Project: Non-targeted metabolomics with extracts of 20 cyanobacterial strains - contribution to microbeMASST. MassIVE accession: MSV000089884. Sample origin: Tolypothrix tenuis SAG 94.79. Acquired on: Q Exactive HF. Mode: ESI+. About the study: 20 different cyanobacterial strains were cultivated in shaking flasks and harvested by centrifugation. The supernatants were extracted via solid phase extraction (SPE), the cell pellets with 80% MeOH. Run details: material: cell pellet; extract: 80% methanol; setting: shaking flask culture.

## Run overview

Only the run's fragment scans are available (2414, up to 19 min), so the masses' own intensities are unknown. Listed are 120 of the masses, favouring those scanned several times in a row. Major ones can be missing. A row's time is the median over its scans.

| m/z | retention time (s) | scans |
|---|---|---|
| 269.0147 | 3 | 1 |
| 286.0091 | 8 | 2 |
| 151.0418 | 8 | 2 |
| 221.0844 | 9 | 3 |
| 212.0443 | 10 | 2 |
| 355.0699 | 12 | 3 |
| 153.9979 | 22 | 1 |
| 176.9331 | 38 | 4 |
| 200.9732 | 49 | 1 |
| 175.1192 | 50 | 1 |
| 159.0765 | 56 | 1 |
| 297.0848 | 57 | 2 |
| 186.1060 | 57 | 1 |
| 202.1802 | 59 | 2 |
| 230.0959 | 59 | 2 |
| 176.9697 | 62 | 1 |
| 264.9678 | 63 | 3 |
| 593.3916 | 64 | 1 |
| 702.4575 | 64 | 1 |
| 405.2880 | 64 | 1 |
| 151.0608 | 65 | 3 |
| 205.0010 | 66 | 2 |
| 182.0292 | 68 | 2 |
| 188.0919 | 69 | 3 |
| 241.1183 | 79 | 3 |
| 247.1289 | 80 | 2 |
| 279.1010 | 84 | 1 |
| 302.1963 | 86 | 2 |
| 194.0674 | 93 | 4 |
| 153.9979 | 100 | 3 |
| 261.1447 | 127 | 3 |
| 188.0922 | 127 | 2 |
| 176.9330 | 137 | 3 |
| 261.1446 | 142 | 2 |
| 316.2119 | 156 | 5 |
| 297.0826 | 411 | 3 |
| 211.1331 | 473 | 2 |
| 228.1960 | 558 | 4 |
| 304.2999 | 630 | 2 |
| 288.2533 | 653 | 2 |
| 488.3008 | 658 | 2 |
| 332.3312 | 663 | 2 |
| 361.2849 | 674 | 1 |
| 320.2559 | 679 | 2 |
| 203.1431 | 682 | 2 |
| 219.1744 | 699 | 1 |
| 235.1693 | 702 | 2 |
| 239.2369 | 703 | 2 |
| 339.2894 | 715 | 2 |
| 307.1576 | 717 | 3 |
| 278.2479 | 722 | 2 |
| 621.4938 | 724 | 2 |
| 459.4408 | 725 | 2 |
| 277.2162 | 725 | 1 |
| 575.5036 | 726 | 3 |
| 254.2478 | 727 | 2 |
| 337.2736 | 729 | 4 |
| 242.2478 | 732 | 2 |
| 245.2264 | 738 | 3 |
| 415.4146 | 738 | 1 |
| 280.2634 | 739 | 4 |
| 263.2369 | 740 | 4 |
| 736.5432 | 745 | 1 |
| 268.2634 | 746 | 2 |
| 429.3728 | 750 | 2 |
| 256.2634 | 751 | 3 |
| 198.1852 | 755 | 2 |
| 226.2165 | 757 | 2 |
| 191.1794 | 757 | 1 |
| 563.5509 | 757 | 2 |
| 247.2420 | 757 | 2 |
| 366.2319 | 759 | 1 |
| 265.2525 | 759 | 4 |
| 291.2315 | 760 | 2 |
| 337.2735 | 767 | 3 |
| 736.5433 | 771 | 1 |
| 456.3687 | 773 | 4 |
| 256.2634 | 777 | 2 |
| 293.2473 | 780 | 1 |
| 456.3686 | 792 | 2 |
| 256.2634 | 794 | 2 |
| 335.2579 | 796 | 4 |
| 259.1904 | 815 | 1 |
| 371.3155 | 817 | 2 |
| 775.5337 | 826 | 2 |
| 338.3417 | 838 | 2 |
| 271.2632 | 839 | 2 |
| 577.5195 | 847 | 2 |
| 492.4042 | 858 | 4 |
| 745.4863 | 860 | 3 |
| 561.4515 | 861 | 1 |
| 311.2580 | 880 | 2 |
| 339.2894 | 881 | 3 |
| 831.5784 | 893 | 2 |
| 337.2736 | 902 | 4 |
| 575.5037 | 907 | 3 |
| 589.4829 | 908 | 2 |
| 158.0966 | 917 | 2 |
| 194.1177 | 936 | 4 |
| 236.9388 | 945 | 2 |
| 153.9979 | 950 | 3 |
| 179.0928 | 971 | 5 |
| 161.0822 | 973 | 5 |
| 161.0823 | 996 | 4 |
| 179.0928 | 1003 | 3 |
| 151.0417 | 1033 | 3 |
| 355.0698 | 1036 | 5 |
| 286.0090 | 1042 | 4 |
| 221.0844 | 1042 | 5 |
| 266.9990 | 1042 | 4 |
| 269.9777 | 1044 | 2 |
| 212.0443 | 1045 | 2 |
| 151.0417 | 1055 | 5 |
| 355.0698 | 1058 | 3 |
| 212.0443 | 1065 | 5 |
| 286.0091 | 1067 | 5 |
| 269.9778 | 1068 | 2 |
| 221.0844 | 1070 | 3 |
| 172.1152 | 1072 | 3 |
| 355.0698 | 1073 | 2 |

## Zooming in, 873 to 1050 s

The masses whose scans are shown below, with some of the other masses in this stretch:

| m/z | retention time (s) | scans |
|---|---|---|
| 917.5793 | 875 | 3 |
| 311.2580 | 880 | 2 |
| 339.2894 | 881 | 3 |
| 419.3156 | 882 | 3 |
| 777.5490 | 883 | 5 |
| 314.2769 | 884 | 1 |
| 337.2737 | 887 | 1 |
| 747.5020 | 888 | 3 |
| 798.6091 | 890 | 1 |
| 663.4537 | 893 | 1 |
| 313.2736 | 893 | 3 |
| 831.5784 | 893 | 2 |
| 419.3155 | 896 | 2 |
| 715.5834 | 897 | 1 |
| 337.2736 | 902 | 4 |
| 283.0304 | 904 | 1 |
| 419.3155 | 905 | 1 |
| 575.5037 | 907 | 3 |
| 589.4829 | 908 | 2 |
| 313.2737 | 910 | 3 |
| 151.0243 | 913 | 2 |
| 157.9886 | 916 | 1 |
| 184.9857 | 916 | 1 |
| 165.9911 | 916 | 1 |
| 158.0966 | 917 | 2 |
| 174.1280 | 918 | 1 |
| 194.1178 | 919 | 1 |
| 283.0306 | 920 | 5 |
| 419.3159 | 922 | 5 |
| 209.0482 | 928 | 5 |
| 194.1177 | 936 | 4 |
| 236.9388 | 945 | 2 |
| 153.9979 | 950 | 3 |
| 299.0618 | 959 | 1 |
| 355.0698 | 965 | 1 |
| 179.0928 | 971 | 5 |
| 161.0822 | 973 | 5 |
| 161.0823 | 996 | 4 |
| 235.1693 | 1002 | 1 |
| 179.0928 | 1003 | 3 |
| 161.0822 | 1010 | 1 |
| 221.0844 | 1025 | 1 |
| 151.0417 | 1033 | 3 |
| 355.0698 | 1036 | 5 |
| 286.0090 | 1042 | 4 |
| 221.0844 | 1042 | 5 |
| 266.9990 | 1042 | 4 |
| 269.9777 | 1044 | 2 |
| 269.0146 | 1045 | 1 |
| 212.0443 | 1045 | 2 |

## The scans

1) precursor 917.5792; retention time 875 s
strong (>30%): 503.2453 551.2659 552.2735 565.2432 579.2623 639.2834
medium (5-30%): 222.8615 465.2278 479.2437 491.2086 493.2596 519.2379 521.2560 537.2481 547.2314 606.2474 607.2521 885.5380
Best ion formula, uncertain: C56H77N4O7+. Estimated probability 0.54.
Chance of each structure for C56H76N4O7 [M+H]+: C=Cc1c(C)c2cc3nc(c4c5nc(cc6[nH]c(cc1[nH]2)c(C)c6CC)C(C)=C5C(=O)OC4(OC)C(=O)OC)C(CCC(=O)OCC=C(C)CCCC(C)CCCC(C)CCCC(C)C)C3C 27%; C=Cc1c2[nH]c(c1C)C=C1N=C(C(=C(O)C(=O)OC)C3=NC(=CC4=NC(=C2)C(C)=C4CC)C(C)=C3C(=O)OC)C(CCC(=O)OCC=C(C)CCCC(C)CCCC(C)CCCC(C)C)C1C 4%; something else 69%
Peak assignments: 465.2278 C28H33O6+; 479.2437 C29H35O6+; 493.2596 C30H37O6+; 537.2481 C29H35N3O7+•; 547.2314 C30H33N3O7+•; 551.2659 C33H35N4O4+; 552.2735 C30H38N3O7+; 579.2623 C34H35N4O5+; 639.2834 C36H39N4O7+

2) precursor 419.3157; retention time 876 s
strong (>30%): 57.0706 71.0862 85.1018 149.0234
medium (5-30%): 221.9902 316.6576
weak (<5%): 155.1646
Candidate ion formulas, none certain: C26H43O4+ 0.81. Top candidate: [M+H]+ of C26H42O4. Under C26H43O4+: fragment formulas: 149.0234 C8H5O3+, 85.1018 C6H13+, 71.0862 C5H11+, 57.0706 C4H9+.

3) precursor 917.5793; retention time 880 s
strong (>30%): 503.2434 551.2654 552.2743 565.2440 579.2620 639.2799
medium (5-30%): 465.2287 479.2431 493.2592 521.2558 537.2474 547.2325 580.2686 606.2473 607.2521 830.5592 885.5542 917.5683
Best ion formula, uncertain: C56H77N4O7+. Estimated probability 0.54.
Chance of each structure for C56H76N4O7 [M+H]+: C=Cc1c(C)c2cc3nc(c4c5nc(cc6[nH]c(cc1[nH]2)c(C)c6CC)C(C)=C5C(=O)OC4(OC)C(=O)OC)C(CCC(=O)OCC=C(C)CCCC(C)CCCC(C)CCCC(C)C)C3C 27%; C=Cc1c2[nH]c(c1C)C=C1N=C(C(=C(O)C(=O)OC)C3=NC(=CC4=NC(=C2)C(C)=C4CC)C(C)=C3C(=O)OC)C(CCC(=O)OCC=C(C)CCCC(C)CCCC(C)CCCC(C)C)C1C 4%; something else 69%
Peak assignments: 493.2592 C30H37O6+; 503.2434 C31H35O6+; 547.2325 C30H33N3O7+•; 551.2654 C33H35N4O4+; 552.2743 C33H36N4O4+•; 579.2620 C34H35N4O5+; 885.5542 C55H73N4O6+ (CH4O lost)

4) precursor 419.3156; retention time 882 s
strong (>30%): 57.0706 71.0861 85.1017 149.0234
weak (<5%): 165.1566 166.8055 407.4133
Fragments with one fitting formula: 149.0234 C8H5O3+, 85.1017 C6H13+, 71.0861 C5H11+. Possible markers: 149.0234 (phthalate).

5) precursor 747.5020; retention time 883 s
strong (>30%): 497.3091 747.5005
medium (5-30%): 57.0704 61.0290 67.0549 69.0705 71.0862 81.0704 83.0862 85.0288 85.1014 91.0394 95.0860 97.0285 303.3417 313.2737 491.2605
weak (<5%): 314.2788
Fragments with one fitting formula: 97.0285 C5H5O2+, 95.0860 C7H11+, 91.0394 C3H7O3+, 85.1014 C6H13+, 85.0288 C4H5O2+, 83.0862 C6H11+, 81.0704 C6H9+, 71.0862 C5H11+, 69.0705 C5H9+, 61.0290 C2H5O2+, 57.0704 C4H9+.

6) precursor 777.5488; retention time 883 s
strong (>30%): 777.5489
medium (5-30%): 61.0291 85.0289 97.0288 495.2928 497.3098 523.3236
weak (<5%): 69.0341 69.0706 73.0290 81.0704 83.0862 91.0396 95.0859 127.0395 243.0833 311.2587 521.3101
Fragments with one fitting formula: 127.0395 C6H7O3+, 97.0288 C5H5O2+, 95.0859 C7H11+, 91.0396 C3H7O3+, 85.0289 C4H5O2+, 83.0862 C6H11+, 81.0704 C6H9+, 73.0290 C3H5O2+, 69.0341 C4H5O+.

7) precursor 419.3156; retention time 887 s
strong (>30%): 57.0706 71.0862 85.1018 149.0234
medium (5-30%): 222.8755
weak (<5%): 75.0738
Candidate ion formulas, none certain: C26H43O4+ 0.86. Top candidate: [M+H]+ of C26H42O4. Under C26H43O4+: fragment formulas: 149.0234 C8H5O3+, 85.1018 C6H13+, 71.0862 C5H11+, 57.0706 C4H9+.

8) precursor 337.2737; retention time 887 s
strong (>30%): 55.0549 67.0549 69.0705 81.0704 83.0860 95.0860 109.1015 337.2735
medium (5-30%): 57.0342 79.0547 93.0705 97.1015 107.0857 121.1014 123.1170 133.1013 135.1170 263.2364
Likely the lipid MG 18:2 (C21H38O4, [M+H-H2O]+). Estimated probability 0.70.
Peak assignments: 55.0549 C4H7+; 57.0342 C3H5O+; 67.0549 C5H7+; 69.0705 C5H9+; 79.0547 C6H7+; 81.0704 C6H9+; 83.0860 C6H11+; 93.0705 C7H9+; 95.0860 C7H11+; 97.1015 C7H13+; 107.0857 C8H11+; 109.1015 C8H13+; 121.1014 C9H13+; 123.1170 C9H15+; 133.1013 C10H13+; 135.1170 C10H15+; 337.2735 precursor

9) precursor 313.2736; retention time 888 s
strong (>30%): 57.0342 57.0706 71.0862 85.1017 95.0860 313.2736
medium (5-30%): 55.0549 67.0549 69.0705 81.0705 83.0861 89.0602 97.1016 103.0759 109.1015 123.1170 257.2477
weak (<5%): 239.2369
Likely the lipid MG 16:0 (C19H38O4, [M+H-H2O]+). Estimated probability 0.84.
Peak assignments: 55.0549 C4H7+; 57.0342 C3H5O+; 57.0706 C4H9+; 67.0549 C5H7+; 69.0705 C5H9+; 71.0862 C5H11+; 81.0705 C6H9+; 83.0861 C6H11+; 85.1017 C6H13+; 95.0860 C7H11+; 97.1016 C7H13+; 103.0759 C5H11O2+; 109.1015 C8H13+; 123.1170 C9H15+; 257.2477 C16H33O2+ (C3H4O lost); 313.2736 precursor

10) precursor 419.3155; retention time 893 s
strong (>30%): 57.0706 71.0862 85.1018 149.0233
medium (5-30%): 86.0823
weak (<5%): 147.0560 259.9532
Fragments with one fitting formula: 149.0233 C8H5O3+, 85.1018 C6H13+, 71.0862 C5H11+. Possible markers: 149.0233 (phthalate).

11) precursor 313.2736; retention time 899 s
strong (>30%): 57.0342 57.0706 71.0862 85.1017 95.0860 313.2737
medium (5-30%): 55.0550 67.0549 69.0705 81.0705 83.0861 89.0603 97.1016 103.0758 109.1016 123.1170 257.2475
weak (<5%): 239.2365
Likely the lipid MG 16:0 (C19H38O4, [M+H-H2O]+). Estimated probability 0.84.
Peak assignments: 55.0550 C4H7+; 57.0342 C3H5O+; 57.0706 C4H9+; 67.0549 C5H7+; 69.0705 C5H9+; 71.0862 C5H11+; 81.0705 C6H9+; 83.0861 C6H11+; 85.1017 C6H13+; 95.0860 C7H11+; 97.1016 C7H13+; 103.0758 C5H11O2+; 109.1016 C8H13+; 123.1170 C9H15+; 257.2475 C16H33O2+ (C3H4O lost); 313.2737 precursor

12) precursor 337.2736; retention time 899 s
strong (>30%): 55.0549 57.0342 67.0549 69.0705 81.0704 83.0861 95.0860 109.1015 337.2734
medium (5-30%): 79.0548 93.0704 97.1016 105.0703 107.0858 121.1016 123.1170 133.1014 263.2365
Likely the lipid MG 18:2 (C21H38O4, [M+H-H2O]+). Estimated probability 0.70.
Peak assignments: 55.0549 C4H7+; 57.0342 C3H5O+; 67.0549 C5H7+; 69.0705 C5H9+; 79.0548 C6H7+; 81.0704 C6H9+; 83.0861 C6H11+; 93.0704 C7H9+; 95.0860 C7H11+; 97.1016 C7H13+; 105.0703 C8H9+; 107.0858 C8H11+; 109.1015 C8H13+; 121.1016 C9H13+; 123.1170 C9H15+; 133.1014 C10H13+; 337.2734 precursor

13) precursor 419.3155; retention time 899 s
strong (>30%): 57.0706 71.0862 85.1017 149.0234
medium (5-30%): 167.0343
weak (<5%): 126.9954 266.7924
Fragments with one fitting formula: 149.0234 C8H5O3+, 85.1017 C6H13+, 71.0862 C5H11+. Possible markers: 149.0234 (phthalate).

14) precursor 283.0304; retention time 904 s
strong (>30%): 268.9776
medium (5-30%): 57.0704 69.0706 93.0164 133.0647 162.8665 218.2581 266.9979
Reads as inorganic or metal-containing ion. A better scan would help confirm this. Estimated probability 0.78.

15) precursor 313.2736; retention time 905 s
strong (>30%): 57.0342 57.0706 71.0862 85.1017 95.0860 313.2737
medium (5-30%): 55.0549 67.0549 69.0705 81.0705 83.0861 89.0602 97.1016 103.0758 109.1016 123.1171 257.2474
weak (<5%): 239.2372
Likely the lipid MG 16:0 (C19H38O4, [M+H-H2O]+). Estimated probability 0.84.
Peak assignments: 55.0549 C4H7+; 57.0342 C3H5O+; 57.0706 C4H9+; 67.0549 C5H7+; 69.0705 C5H9+; 71.0862 C5H11+; 81.0705 C6H9+; 83.0861 C6H11+; 85.1017 C6H13+; 95.0860 C7H11+; 97.1016 C7H13+; 103.0758 C5H11O2+; 109.1016 C8H13+; 123.1171 C9H15+; 239.2372 C16H31O+ (C3H6O2 lost); 257.2474 C16H33O2+ (C3H4O lost); 313.2737 precursor

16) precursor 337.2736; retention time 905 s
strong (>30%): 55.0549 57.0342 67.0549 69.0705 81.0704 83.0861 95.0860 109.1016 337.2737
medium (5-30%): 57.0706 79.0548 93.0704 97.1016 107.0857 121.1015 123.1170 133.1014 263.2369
Likely the lipid MG 18:2 (C21H38O4, [M+H-H2O]+). Estimated probability 0.70.
Peak assignments: 55.0549 C4H7+; 57.0342 C3H5O+; 57.0706 C4H9+; 67.0549 C5H7+; 69.0705 C5H9+; 79.0548 C6H7+; 81.0704 C6H9+; 83.0861 C6H11+; 93.0704 C7H9+; 95.0860 C7H11+; 97.1016 C7H13+; 107.0857 C8H11+; 109.1016 C8H13+; 121.1015 C9H13+; 123.1170 C9H15+; 133.1014 C10H13+; 263.2369 C18H31O+ (C3H6O2 lost); 337.2737 precursor

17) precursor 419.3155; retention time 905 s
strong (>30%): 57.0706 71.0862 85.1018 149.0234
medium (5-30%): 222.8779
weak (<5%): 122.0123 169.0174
Fragments with one fitting formula: 149.0234 C8H5O3+, 85.1018 C6H13+, 71.0862 C5H11+. Possible markers: 149.0234 (phthalate).

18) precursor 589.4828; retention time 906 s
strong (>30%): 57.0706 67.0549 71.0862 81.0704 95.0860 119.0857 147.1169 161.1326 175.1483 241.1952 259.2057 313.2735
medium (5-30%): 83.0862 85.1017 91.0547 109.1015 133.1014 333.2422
Composition C37H65O5+; not identified further. Estimated probability 0.99. Class: Glycerolipids.
Peak assignments: 57.0706 C4H9+; 67.0549 C5H7+; 71.0862 C5H11+; 81.0704 C6H9+; 83.0862 C6H11+; 85.1017 C6H13+; 91.0547 C7H7+; 95.0860 C7H11+; 109.1015 C8H13+; 119.0857 C9H11+; 133.1014 C10H13+; 147.1169 C11H15+; 161.1326 C12H17+; 175.1483 C13H19+; 241.1952 C18H25+; 259.2057 C18H27O+

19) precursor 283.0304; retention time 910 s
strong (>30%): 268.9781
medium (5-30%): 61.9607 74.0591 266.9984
Reads as inorganic or metal-containing ion. Estimated probability 0.65.

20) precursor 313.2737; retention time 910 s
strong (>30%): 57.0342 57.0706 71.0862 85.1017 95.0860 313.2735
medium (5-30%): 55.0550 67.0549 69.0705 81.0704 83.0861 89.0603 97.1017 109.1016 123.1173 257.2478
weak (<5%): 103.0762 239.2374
Likely the lipid MG 16:0 (C19H38O4, [M+H-H2O]+). Estimated probability 0.84.
Peak assignments: 55.0550 C4H7+; 57.0342 C3H5O+; 57.0706 C4H9+; 67.0549 C5H7+; 69.0705 C5H9+; 71.0862 C5H11+; 81.0704 C6H9+; 83.0861 C6H11+; 85.1017 C6H13+; 95.0860 C7H11+; 97.1017 C7H13+; 103.0762 C5H11O2+; 109.1016 C8H13+; 123.1173 C9H15+; 257.2478 C16H33O2+ (C3H4O lost); 313.2735 precursor

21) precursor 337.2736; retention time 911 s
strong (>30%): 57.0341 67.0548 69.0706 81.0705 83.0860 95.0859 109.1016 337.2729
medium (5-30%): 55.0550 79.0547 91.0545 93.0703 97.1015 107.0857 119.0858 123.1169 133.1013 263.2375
Likely the lipid MG 18:2 (C21H38O4, [M+H-H2O]+). Estimated probability 0.70.
Peak assignments: 55.0550 C4H7+; 57.0341 C3H5O+; 67.0548 C5H7+; 69.0706 C5H9+; 79.0547 C6H7+; 81.0705 C6H9+; 83.0860 C6H11+; 91.0545 C7H7+; 93.0703 C7H9+; 95.0859 C7H11+; 97.1015 C7H13+; 107.0857 C8H11+; 109.1016 C8H13+; 119.0858 C9H11+; 123.1169 C9H15+; 133.1013 C10H13+; 263.2375 C18H31O+ (C3H6O2 lost); 337.2729 precursor

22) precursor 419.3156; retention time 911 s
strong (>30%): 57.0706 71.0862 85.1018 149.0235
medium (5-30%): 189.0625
Fragments with one fitting formula: 85.1018 C6H13+, 71.0862 C5H11+.

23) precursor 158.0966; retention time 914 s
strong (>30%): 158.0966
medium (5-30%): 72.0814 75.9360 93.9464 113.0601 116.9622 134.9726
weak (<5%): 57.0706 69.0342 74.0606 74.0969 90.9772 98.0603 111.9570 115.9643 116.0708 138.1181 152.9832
Not annotated.

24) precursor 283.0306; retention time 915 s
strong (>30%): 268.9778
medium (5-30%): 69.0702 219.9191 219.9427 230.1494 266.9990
Reads as inorganic or metal-containing ion. Estimated probability 0.65.

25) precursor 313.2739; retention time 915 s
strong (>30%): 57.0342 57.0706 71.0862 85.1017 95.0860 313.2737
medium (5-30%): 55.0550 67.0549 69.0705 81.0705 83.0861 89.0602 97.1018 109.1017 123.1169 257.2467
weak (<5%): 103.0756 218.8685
Likely the lipid MG 16:0 (C19H38O4, [M+H-H2O]+). Estimated probability 0.84.
Peak assignments: 55.0550 C4H7+; 57.0342 C3H5O+; 57.0706 C4H9+; 67.0549 C5H7+; 69.0705 C5H9+; 71.0862 C5H11+; 81.0705 C6H9+; 83.0861 C6H11+; 85.1017 C6H13+; 95.0860 C7H11+; 97.1018 C7H13+; 109.1017 C8H13+; 123.1169 C9H15+; 313.2737 precursor

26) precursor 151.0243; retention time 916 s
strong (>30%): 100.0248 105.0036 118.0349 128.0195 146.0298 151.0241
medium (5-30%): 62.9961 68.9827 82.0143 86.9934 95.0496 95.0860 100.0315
Unknown.

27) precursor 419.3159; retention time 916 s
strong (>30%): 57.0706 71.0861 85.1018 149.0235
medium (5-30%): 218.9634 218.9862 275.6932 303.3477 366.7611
Candidate ion formulas, none certain: C26H43O4+ 0.82. Top candidate: [M+H]+ of C26H42O4. Under C26H43O4+: assigned ions: 149.0235 C8H5O3+, 85.1018 C6H13+, 71.0861 C5H11+, 57.0706 C4H9+. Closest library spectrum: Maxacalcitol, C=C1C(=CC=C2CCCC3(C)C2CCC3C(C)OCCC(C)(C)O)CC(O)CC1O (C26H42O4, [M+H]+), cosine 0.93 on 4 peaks; too weak to name it.

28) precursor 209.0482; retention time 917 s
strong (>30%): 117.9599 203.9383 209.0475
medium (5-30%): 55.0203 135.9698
Reads as inorganic or metal-containing ion. A better scan would help confirm this. Estimated probability 0.78.

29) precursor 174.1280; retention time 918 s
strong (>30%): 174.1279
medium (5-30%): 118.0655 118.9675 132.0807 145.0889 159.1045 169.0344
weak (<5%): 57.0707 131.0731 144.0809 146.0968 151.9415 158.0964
Likely 2,2,4-Trimethyl-1,2-dihydroquinoline, CC1=CC(C)(C)Nc2ccccc21 (C12H15N, [M+H]+). Estimated probability 0.87.
Chance of each structure for C12H15N [M+H]+: 2,2,4-Trimethyl-1,2-dihydroquinoline, CC1=CC(C)(C)Nc2ccccc21 87%; something else 13%
Peak assignments: 57.0707 C4H9+; 118.0655 C8H8N+ (C4H8 lost); 132.0807 C9H10N+ (C3H6 lost); 144.0809 C10H10N+ (C2H6 lost); 145.0889 C10H11N+•; 146.0968 C10H12N+ (C2H4 lost); 158.0964 C11H12N+ (CH4 lost); 159.1045 C11H13N+•; 174.1279 precursor

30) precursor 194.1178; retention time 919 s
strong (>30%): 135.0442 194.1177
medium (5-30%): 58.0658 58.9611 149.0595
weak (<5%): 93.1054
C11H16NO2+; most likely C11H15NO2 as [M+H]+. No structure assigned. Estimated probability 0.88.
Peak assignments: 58.0658 C3H8N+; 135.0442 C8H7O2+ (C3H9N lost); 149.0595 C9H9O2+ (C2H7N lost); 194.1177 precursor

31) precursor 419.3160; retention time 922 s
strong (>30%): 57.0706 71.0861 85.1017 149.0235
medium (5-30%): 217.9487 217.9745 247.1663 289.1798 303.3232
Fragments with one fitting formula: 85.1017 C6H13+, 71.0861 C5H11+.

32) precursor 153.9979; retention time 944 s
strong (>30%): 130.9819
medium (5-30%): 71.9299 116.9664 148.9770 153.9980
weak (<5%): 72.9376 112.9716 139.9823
Reads as inorganic or metal-containing ion. Estimated probability 0.80.

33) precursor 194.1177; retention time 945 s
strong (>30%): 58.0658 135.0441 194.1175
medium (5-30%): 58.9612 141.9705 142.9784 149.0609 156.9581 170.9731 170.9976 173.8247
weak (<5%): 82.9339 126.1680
Tentatively (4-carboxyphenyl)methyl-trimethylazanium, C[N+](C)(C)Cc1ccc(C(=O)O)cc1 (C11H16NO2, [M]+). A better scan would help confirm this. Estimated probability 0.53.
Chance of each structure for C11H16NO2 [M]+: (4-carboxyphenyl)methyl-trimethylazanium, C[N+](C)(C)Cc1ccc(C(=O)O)cc1 53%; (3-carboxyphenyl)methyl-trimethylazanium, C[N+](C)(C)Cc1cccc(C(=O)O)c1 6%; something else 41%
Peak assignments: 58.0658 C3H8N+; 135.0441 C8H7O2+ (C3H9N lost); 149.0609 C9H9O2+ (C2H7N lost); 194.1175 precursor

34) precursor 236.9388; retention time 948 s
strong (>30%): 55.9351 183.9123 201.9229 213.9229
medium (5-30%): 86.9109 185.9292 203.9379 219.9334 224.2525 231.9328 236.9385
Reads as inorganic or metal-containing ion. Estimated probability 0.80.

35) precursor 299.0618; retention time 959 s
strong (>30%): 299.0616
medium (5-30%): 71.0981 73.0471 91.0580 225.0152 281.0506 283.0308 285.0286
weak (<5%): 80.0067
Reads as metal adduct ion. Estimated probability 0.52.

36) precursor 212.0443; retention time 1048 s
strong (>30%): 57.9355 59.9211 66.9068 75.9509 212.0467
Reads as inorganic or metal-containing ion. Estimated probability 0.65.

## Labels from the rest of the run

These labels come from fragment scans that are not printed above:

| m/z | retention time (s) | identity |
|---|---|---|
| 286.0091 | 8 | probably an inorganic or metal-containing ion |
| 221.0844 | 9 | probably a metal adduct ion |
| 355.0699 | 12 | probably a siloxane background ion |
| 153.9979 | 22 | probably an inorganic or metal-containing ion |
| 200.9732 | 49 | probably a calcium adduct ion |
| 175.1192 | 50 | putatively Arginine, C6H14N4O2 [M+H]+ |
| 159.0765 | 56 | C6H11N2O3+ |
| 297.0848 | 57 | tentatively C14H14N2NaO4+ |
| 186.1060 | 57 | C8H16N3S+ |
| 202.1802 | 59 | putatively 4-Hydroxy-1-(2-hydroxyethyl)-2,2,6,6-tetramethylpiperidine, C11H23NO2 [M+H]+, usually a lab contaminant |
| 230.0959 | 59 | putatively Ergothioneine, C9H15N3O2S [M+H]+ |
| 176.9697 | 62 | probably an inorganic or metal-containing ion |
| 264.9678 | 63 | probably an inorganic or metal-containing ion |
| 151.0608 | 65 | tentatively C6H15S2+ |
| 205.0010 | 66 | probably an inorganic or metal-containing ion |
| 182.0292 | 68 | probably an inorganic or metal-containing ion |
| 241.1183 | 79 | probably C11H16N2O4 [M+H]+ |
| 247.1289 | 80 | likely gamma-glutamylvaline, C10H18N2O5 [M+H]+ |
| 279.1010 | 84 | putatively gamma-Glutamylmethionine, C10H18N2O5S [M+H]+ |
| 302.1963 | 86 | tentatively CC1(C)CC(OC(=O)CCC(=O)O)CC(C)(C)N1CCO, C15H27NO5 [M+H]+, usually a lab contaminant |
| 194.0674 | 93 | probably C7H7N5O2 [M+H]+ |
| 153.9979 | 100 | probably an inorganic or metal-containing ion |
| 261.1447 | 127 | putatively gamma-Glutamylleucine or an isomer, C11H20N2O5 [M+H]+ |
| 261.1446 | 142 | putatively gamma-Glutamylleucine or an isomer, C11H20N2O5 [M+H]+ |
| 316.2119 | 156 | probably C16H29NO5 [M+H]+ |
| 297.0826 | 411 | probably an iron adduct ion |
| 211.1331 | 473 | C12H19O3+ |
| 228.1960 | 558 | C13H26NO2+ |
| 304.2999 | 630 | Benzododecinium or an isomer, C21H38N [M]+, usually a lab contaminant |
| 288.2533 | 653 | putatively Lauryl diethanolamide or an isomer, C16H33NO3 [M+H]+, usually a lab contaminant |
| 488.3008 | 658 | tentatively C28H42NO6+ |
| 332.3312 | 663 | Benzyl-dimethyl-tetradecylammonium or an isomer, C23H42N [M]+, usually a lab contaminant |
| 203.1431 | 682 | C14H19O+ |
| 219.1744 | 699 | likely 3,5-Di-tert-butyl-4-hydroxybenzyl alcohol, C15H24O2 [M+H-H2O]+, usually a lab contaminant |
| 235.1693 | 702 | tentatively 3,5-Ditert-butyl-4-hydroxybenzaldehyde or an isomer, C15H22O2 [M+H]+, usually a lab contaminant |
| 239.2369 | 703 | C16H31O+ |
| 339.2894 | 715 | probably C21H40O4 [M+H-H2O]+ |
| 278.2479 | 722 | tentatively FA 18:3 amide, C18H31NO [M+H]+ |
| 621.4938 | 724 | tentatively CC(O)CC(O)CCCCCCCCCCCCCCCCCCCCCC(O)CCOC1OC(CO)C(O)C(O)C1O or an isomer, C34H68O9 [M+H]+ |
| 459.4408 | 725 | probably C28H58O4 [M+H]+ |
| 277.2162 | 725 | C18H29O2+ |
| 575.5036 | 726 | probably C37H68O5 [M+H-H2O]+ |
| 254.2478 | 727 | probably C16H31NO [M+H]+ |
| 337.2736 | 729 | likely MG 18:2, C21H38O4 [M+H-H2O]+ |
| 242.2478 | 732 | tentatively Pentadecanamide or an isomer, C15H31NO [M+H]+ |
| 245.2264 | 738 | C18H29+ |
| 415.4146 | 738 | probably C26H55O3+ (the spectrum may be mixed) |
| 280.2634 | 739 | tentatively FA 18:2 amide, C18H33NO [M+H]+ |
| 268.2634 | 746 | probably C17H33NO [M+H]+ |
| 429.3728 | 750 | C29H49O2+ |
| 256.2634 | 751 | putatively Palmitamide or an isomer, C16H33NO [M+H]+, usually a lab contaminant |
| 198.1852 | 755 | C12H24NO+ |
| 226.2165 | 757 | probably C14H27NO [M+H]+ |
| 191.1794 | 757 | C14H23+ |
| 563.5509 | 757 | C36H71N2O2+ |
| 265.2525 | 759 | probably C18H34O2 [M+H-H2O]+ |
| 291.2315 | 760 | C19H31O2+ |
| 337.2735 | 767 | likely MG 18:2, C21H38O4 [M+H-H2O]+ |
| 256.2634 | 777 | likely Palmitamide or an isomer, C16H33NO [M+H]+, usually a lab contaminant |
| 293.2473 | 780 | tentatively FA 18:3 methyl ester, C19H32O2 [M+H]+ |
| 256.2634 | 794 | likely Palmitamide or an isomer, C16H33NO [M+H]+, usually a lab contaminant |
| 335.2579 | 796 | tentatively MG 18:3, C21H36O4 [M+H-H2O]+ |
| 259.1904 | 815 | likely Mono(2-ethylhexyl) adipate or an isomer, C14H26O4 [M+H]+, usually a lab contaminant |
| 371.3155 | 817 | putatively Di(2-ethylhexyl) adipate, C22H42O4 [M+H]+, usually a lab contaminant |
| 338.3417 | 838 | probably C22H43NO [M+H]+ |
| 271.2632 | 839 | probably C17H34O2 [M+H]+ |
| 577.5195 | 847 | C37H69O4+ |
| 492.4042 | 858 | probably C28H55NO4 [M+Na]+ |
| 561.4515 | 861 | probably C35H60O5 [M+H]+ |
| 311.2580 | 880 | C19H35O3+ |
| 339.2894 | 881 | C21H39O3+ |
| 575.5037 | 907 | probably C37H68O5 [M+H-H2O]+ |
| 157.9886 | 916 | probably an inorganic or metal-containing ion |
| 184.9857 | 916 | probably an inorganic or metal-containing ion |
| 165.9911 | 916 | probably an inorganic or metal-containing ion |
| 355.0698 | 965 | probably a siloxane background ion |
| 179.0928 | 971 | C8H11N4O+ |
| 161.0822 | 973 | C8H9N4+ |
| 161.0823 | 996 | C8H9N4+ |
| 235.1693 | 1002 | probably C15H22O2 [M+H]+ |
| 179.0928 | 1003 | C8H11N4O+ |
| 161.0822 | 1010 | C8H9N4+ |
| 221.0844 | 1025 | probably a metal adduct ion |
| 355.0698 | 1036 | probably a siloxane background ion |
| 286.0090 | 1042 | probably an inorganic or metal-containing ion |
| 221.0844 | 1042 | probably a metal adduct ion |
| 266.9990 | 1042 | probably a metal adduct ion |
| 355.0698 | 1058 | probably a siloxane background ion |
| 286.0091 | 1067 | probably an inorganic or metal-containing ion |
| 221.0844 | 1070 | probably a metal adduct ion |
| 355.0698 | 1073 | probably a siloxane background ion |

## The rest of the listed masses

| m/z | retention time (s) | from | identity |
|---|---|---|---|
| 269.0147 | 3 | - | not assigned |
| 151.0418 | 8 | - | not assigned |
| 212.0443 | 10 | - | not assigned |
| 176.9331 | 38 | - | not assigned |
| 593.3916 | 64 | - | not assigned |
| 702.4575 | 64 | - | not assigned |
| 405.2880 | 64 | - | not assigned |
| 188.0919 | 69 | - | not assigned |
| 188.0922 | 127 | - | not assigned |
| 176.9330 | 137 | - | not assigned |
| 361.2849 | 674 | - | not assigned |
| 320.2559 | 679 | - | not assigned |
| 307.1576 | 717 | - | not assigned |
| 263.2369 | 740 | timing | probably [M+H-NH3]+ of the molecule that gives 280.2634 (tentatively FA 18:2 amide) |
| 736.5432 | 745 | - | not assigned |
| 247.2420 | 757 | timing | probably [M+H-2H2O]+ of the molecule that gives 265.2525 (C18H34O2) |
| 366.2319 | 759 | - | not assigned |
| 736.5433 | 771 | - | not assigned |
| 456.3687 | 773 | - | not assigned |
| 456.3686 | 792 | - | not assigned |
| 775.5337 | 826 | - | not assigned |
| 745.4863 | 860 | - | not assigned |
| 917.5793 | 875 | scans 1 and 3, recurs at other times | tentatively C56H77N4O7+ (perhaps background, or a peak's tail) |
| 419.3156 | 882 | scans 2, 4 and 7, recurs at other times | not assigned (perhaps background, or a peak's tail) |
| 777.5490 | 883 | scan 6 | not assigned |
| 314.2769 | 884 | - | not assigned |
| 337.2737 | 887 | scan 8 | likely MG 18:2, C21H38O4 [M+H-H2O]+ |
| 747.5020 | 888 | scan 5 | not assigned |
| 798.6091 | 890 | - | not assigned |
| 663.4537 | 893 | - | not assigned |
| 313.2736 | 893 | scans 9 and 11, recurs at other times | likely MG 16:0, C19H38O4 [M+H-H2O]+ (perhaps background, or a peak's tail) |
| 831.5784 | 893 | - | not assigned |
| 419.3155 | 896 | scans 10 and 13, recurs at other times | not assigned (perhaps background, or a peak's tail) |
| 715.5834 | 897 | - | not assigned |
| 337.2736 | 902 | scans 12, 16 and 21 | likely MG 18:2, C21H38O4 [M+H-H2O]+ |
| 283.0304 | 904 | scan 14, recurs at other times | probably an inorganic or metal-containing ion (perhaps background, or a peak's tail) |
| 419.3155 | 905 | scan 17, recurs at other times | not assigned (perhaps background, or a peak's tail) |
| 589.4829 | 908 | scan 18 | C37H65O5+ |
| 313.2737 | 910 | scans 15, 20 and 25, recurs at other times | likely MG 16:0, C19H38O4 [M+H-H2O]+ (perhaps background, or a peak's tail) |
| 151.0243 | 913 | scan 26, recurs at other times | not assigned (perhaps background, or a peak's tail) |
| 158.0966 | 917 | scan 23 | not assigned |
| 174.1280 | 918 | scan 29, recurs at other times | likely 2,2,4-Trimethyl-1,2-dihydroquinoline, C12H15N [M+H]+, usually a lab contaminant (perhaps background, or a peak's tail) |
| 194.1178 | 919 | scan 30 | probably C11H15NO2 [M+H]+ |
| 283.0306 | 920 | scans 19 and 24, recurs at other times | probably an inorganic or metal-containing ion (perhaps background, or a peak's tail) |
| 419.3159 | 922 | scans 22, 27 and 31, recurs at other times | not assigned (perhaps background, or a peak's tail) |
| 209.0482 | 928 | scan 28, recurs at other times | probably an inorganic or metal-containing ion (perhaps background, or a peak's tail) |
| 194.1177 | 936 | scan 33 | tentatively (4-carboxyphenyl)methyl-trimethylazanium, C11H16NO2 [M]+, usually a lab contaminant |
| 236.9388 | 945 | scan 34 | probably an inorganic or metal-containing ion |
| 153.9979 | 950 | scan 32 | probably an inorganic or metal-containing ion |
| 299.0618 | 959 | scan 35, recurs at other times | probably a metal adduct ion (perhaps background, or a peak's tail) |
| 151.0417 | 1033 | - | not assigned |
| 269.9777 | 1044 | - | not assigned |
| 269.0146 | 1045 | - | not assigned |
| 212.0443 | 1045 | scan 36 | probably an inorganic or metal-containing ion |
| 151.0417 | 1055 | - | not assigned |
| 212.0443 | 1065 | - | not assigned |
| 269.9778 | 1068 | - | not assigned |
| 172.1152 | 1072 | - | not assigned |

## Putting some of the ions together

- At 739 s, 2 masses probably come from one molecule, tentatively FA 18:2 amide (C18H33NO): 280.2634 [M+H]+ and 263.2369 [M+H-NH3]+.
- At 759 s, 2 masses probably come from one molecule, C18H34O2: 265.2525 [M+H-H2O]+ and 247.2420 [M+H-2H2O]+.